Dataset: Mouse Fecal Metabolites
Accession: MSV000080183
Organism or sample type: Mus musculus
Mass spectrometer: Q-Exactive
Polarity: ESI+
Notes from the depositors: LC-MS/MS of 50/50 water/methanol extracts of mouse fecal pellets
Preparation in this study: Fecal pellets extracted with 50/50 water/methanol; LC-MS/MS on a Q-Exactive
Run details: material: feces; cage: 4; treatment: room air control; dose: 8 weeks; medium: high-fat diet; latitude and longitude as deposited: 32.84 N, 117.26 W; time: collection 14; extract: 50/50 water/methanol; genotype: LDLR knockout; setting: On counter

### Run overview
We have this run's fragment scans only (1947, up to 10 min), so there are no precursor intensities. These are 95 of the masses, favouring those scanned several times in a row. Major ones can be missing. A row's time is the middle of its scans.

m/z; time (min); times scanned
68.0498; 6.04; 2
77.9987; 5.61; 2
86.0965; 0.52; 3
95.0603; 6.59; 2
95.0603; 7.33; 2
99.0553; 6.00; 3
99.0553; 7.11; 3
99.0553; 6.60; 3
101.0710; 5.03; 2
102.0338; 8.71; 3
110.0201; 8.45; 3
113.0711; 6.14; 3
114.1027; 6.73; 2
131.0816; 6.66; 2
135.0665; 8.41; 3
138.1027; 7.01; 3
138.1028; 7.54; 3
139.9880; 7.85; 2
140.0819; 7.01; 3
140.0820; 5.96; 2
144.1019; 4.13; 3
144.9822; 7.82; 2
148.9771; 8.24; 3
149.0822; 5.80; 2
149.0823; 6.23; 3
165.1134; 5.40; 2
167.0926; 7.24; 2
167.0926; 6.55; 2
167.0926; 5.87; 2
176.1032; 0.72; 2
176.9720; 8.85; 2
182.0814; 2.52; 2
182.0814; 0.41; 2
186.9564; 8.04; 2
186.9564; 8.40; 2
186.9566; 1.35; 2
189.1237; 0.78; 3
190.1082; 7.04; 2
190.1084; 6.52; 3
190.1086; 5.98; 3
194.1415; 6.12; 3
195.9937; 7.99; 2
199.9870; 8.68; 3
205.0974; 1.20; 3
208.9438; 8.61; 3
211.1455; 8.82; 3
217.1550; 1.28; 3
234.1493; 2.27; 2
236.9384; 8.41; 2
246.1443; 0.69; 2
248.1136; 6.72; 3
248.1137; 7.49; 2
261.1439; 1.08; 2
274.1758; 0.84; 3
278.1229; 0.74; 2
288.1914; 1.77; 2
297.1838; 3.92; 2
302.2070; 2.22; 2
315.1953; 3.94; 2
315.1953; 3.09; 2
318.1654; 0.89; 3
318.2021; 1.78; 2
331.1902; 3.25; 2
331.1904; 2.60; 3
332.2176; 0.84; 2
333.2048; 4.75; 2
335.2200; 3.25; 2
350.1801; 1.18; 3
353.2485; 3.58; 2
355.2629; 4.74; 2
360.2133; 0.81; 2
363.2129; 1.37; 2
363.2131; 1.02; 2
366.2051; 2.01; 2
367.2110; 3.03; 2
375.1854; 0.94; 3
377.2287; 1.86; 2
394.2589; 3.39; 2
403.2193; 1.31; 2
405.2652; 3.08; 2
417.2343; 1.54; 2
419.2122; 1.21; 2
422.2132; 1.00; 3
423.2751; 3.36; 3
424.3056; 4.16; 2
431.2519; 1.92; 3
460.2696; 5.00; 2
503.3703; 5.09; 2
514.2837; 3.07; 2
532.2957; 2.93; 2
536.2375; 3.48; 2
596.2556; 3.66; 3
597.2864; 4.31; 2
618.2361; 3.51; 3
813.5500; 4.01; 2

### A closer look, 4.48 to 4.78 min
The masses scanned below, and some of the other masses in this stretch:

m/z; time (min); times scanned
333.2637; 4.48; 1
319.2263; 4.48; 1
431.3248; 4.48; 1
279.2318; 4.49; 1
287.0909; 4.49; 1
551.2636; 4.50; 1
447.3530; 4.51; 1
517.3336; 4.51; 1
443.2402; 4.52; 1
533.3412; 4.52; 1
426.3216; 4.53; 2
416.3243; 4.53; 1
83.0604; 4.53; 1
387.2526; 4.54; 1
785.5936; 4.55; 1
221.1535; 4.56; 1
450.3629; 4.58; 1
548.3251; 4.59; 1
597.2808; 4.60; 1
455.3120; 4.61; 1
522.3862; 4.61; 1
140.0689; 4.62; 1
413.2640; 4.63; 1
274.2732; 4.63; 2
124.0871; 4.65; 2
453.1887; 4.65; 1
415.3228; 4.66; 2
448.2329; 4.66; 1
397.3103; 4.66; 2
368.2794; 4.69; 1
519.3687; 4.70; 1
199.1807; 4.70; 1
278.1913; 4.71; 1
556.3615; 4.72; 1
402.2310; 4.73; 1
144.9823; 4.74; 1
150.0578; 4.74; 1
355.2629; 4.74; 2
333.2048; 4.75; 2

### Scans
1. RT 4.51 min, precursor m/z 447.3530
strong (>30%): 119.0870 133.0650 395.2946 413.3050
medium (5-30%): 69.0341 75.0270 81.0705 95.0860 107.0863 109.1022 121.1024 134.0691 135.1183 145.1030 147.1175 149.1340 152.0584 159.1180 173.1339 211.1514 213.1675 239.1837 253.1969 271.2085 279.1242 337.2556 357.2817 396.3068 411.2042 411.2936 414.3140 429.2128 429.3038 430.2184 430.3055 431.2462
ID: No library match. No formula scored well. By mass alone: 147.1175 C11H15+, 107.0863 C8H11+, 95.0860 C7H11+, 81.0705 C6H9+, 69.0341 C4H5O+.

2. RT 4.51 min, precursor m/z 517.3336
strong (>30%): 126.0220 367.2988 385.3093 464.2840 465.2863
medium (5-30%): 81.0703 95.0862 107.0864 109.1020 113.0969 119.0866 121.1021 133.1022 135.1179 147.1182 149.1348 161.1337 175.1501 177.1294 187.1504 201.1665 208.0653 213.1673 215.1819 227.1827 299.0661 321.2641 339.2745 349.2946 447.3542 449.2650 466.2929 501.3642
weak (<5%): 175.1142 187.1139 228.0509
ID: Ion formula probably C26H49N2O6S+.
Annotated peaks:
81.0703 C6H9+
95.0862 C7H11+
107.0864 C8H11+
109.1020 C8H13+
113.0969 C7H13O+
121.1021 C9H13+
126.0220 C2H8NO3S+
133.1022 C10H13+
175.1142 C9H19OS+
201.1665 C12H25S+
208.0653 C10H12N2OS+•
213.1673 C13H25S+
215.1819 C13H27S+
227.1827 C14H27S+
228.0509 C9H10NO6+
321.2641 C17H37O5+ (loss of C9H12N2OS)
464.2840 C26H42NO4S+ (loss of 2 H2O + NH3)
Candidates for C26H45NO6S [M+NH4]+, with the chance of each:
Taurochenodeoxycholic acid, CC(CCC(=O)NCCS(=O)(=O)O)C1CCC2C3C(O)CC4CC(O)CCC4(C)C3CCC12C: 11%
Taurodeoxycholic acid, CC(CCC(=O)NCCS(=O)(=O)O)C1CCC2C3CCC4CC(O)CCC4(C)C3CC(O)C12C: 6%
none of these: 83%

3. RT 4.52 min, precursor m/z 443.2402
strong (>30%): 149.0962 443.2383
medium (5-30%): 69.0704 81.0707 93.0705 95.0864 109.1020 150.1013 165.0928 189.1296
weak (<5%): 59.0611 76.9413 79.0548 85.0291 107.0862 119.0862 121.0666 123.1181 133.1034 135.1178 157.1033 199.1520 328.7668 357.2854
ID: Ion formula probably C24H36NaO6+.
Annotated peaks:
69.0704 C5H9+
81.0707 C6H9+
93.0705 C7H9+
95.0864 C7H11+
107.0862 C8H11+
109.1020 C8H13+
149.0962 C10H13O+
443.2383 precursor

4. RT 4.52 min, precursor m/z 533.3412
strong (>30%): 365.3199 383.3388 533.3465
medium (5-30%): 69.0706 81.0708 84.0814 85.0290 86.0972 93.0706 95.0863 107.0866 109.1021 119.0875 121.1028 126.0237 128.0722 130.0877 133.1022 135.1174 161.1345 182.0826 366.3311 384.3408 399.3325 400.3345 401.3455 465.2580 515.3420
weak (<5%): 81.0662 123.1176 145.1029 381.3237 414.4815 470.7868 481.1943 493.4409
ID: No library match. No formula scored well. By mass alone: 135.1174 C10H15+, 123.1176 C9H15+, 109.1021 C8H13+, 95.0863 C7H11+, 93.0706 C7H9+, 86.0972 C5H12N+, 85.0290 C4H5O2+, 84.0814 C5H10N+, 81.0708 C6H9+, 69.0706 C5H9+.

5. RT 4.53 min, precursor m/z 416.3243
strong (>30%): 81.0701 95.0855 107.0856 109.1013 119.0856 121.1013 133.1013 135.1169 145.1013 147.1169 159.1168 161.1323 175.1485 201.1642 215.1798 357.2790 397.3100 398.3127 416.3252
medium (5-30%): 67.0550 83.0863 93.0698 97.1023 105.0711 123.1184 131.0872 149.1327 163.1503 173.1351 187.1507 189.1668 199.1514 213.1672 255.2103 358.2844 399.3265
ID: Likely formula C27H42O3 ([M+H]+, ion C27H43O3+). What was isolated is the M+1 isotope of that ion.

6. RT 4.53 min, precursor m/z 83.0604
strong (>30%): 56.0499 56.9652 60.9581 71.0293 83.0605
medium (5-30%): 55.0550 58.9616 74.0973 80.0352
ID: Tentatively Fomepizole, Cc1cn[nH]c1 (C4H6N2, [M+H]+).

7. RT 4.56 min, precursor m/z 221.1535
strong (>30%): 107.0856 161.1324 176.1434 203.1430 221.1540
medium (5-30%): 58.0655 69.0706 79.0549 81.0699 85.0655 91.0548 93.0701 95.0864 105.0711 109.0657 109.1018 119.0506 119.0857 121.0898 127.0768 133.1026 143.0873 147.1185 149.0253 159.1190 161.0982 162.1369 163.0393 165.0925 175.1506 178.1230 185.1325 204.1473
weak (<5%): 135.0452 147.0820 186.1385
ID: Likely formula C14H20O2 ([M+H]+, ion C14H21O2+).
Annotated peaks:
69.0706 C5H9+ (loss of C9H12O2)
79.0549 C6H7+ (loss of C8H14O2)
81.0699 C6H9+ (loss of C8H12O2)
85.0655 C5H9O+ (loss of C9H12O)
91.0548 C7H7+ (loss of C7H14O2)
93.0701 C7H9+ (loss of C7H12O2)
95.0864 C7H11+ (loss of C7H10O2)
107.0856 C8H11+ (loss of C6H10O2)
109.0657 C7H9O+ (loss of C7H12O)
109.1018 C8H13+ (loss of C6H8O2)
119.0857 C9H11+ (loss of C5H10O2)
161.1324 C12H17+ (loss of C2H4O2)
185.1325 C14H17+ (loss of 2 H2O)
203.1430 C14H19O+ (loss of H2O)
221.1540 precursor

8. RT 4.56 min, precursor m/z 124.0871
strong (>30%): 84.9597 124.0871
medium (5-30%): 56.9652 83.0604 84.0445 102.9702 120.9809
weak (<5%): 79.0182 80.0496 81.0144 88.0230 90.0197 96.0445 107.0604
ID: Ion formula probably C6H10N3+. This spectrum alone may not be enough to confirm it.

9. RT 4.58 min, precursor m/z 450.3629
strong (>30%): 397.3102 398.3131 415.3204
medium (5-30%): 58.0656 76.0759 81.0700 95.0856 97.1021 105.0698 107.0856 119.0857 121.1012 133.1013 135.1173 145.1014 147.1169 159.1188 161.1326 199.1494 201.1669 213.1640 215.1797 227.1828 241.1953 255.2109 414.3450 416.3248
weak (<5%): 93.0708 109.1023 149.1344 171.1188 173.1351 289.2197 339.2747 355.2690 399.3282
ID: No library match. No formula scored well. By mass alone: 161.1326 C12H17+, 147.1169 C11H15+, 145.1014 C11H13+, 135.1173 C10H15+, 133.1013 C10H13+, 121.1012 C9H13+, 119.0857 C9H11+, 107.0856 C8H11+, 105.0698 C8H9+, 97.1021 C7H13+, 95.0856 C7H11+, 81.0700 C6H9+, 76.0759 C3H10NO+, 58.0656 C3H8N+.

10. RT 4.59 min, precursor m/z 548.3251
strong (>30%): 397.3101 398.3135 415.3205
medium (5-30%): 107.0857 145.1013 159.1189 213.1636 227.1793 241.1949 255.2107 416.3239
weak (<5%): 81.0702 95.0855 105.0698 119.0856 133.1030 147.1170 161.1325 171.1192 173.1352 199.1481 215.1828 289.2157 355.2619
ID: Likely formula C27H46O8S ([M+NH4]+, ion C27H50NO8S+).

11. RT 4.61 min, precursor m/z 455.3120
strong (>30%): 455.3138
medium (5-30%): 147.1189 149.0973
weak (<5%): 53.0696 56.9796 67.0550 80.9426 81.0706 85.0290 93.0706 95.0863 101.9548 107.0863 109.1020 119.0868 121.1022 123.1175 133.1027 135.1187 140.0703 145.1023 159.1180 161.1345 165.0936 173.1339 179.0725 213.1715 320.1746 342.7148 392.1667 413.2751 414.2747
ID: Ion formula probably C27H44NaO4+.

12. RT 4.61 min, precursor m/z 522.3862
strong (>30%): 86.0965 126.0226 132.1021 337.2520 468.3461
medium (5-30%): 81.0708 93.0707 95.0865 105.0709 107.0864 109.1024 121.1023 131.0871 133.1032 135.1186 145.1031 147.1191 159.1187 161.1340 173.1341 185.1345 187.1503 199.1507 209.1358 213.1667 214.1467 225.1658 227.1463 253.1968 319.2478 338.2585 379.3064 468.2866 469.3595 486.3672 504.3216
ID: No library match. No formula scored well. Mass differences fit 2 H2O to 486.3672. By mass alone: 132.1021 C6H14NO2+, 107.0864 C8H11+, 95.0865 C7H11+, 93.0707 C7H9+, 86.0965 C5H12N+, 81.0708 C6H9+.

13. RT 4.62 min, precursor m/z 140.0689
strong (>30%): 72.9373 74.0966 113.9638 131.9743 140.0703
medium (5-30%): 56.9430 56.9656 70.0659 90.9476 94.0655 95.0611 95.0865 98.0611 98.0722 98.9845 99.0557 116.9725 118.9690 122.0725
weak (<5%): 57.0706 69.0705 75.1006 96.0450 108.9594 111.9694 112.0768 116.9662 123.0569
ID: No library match. No formula scored well. By mass alone: 99.0557 C4H7N2O+, 95.0611 C5H7N2+, 70.0659 C4H8N+.

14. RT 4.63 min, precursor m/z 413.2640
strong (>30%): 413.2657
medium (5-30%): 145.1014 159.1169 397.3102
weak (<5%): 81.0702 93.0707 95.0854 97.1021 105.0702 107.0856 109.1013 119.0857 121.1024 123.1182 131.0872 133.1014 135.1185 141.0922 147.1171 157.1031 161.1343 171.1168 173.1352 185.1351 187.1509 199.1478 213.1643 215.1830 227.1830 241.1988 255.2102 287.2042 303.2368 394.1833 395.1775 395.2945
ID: Composition C24H38NaO4+; not identified further.
Annotated peaks:
81.0702 C6H9+
93.0707 C7H9+
95.0854 C7H11+
97.1021 C7H13+
105.0702 C8H9+
107.0856 C8H11+
109.1013 C8H13+
119.0857 C9H11+
133.1014 C10H13+
145.1014 C11H13+
147.1171 C11H15+
159.1169 C12H15+
171.1168 C13H15+
199.1478 C15H19+
213.1643 C16H21+
255.2102 C19H27+ (loss of C5H11NaO4)
413.2657 precursor

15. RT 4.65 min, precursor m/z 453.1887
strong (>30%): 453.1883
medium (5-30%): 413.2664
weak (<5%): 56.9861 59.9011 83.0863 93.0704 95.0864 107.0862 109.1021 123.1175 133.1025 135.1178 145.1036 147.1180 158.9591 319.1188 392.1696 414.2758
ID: Ion formula probably C24H30NaO7+. Another ion of the same compound would help confirm this.

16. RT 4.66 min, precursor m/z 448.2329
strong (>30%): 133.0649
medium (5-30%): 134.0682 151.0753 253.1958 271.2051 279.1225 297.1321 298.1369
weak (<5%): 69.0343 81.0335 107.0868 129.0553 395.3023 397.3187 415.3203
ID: Likely formula C24H30O7 ([M+NH4]+, ion C24H34NO7+).
Annotated peaks:
81.0335 C5H5O+
129.0553 C6H9O3+
133.0649 C9H9O+
151.0753 C9H11O2+
253.1958 C19H25+ (loss of C5H9NO7)
271.2051 C19H27O+ (loss of C5H7NO6)
279.1225 C15H19O5+ (loss of C9H15NO2)
297.1321 C15H21O6+ (loss of C9H13NO)

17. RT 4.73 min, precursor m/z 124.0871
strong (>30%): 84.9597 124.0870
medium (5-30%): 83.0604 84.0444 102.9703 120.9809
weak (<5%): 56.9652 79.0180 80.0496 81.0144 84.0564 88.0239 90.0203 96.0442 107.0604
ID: Ion formula probably C6H10N3+. This spectrum alone may not be enough to confirm it.

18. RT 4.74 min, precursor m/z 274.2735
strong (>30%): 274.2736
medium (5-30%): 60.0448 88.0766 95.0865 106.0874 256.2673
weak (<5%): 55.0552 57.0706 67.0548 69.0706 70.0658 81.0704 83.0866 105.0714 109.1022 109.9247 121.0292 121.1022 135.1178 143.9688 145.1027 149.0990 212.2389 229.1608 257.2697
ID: Composition C16H36NO2+; not identified further.
Annotated peaks:
55.0552 C4H7+
57.0706 C4H9+
60.0448 C2H6NO+
67.0548 C5H7+
69.0706 C5H9+
70.0658 C4H8N+
81.0704 C6H9+
88.0766 C4H10NO+ (loss of C12H26O)
95.0865 C7H11+
109.1022 C8H13+
121.1022 C9H13+
135.1178 C10H15+
274.2736 precursor

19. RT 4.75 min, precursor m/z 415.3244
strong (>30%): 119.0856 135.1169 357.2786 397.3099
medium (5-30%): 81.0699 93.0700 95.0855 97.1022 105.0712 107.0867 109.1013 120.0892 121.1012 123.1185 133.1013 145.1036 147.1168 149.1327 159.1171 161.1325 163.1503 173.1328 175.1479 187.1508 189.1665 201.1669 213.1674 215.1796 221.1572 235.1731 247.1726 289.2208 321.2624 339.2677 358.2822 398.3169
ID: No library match. No formula scored well. By mass alone: 173.1328 C13H17+, 161.1325 C12H17+, 159.1171 C12H15+, 149.1327 C11H17+, 147.1168 C11H15+, 135.1169 C10H15+, 133.1013 C10H13+, 121.1012 C9H13+, 119.0856 C9H11+, 109.1013 C8H13+, 97.1022 C7H13+, 95.0855 C7H11+, 93.0700 C7H9+, 81.0699 C6H9+.

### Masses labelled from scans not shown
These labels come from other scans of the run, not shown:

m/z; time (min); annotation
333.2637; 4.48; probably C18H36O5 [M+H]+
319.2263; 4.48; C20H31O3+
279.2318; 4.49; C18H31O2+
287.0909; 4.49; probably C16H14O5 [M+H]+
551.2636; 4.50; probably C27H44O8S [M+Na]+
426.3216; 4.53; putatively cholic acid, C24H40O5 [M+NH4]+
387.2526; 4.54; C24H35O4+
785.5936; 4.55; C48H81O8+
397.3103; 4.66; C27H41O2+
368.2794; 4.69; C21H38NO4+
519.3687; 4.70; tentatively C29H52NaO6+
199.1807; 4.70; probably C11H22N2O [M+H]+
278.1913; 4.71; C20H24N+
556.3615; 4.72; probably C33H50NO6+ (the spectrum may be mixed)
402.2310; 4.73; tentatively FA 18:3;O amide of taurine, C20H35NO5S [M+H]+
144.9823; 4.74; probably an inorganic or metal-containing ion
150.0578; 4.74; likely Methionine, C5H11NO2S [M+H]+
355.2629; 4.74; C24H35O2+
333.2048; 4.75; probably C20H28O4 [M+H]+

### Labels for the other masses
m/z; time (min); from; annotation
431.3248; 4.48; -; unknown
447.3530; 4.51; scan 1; unknown
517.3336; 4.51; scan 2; tentatively C26H49N2O6S+
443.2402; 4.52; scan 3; tentatively C24H36NaO6+
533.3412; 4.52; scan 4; unknown
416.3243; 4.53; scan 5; perhaps an isotope peak of C27H43O3+
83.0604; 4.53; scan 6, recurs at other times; tentatively Fomepizole, C4H6N2 [M+H]+ (perhaps background, or a peak's tail)
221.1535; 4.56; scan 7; probably C14H20O2 [M+H]+
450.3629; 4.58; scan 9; unknown
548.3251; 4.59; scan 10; probably C27H46O8S [M+NH4]+
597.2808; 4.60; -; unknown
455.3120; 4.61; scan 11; tentatively C27H44NaO4+
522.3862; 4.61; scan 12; unknown
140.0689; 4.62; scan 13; unknown
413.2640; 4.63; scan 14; C24H38NaO4+
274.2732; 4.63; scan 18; C16H36NO2+
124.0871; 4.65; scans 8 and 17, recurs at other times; tentatively C6H10N3+ (perhaps background, or a peak's tail)
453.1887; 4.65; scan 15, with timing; probably [M+Na]+ of the molecule that gives 448.2329 (C24H30O7)
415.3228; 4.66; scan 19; unknown
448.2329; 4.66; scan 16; probably C24H30O7 [M+NH4]+

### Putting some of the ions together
- At 4.66 min, 2 masses probably come from one molecule, C24H30O7: 448.2329 [M+NH4]+ and 453.1887 [M+Na]+.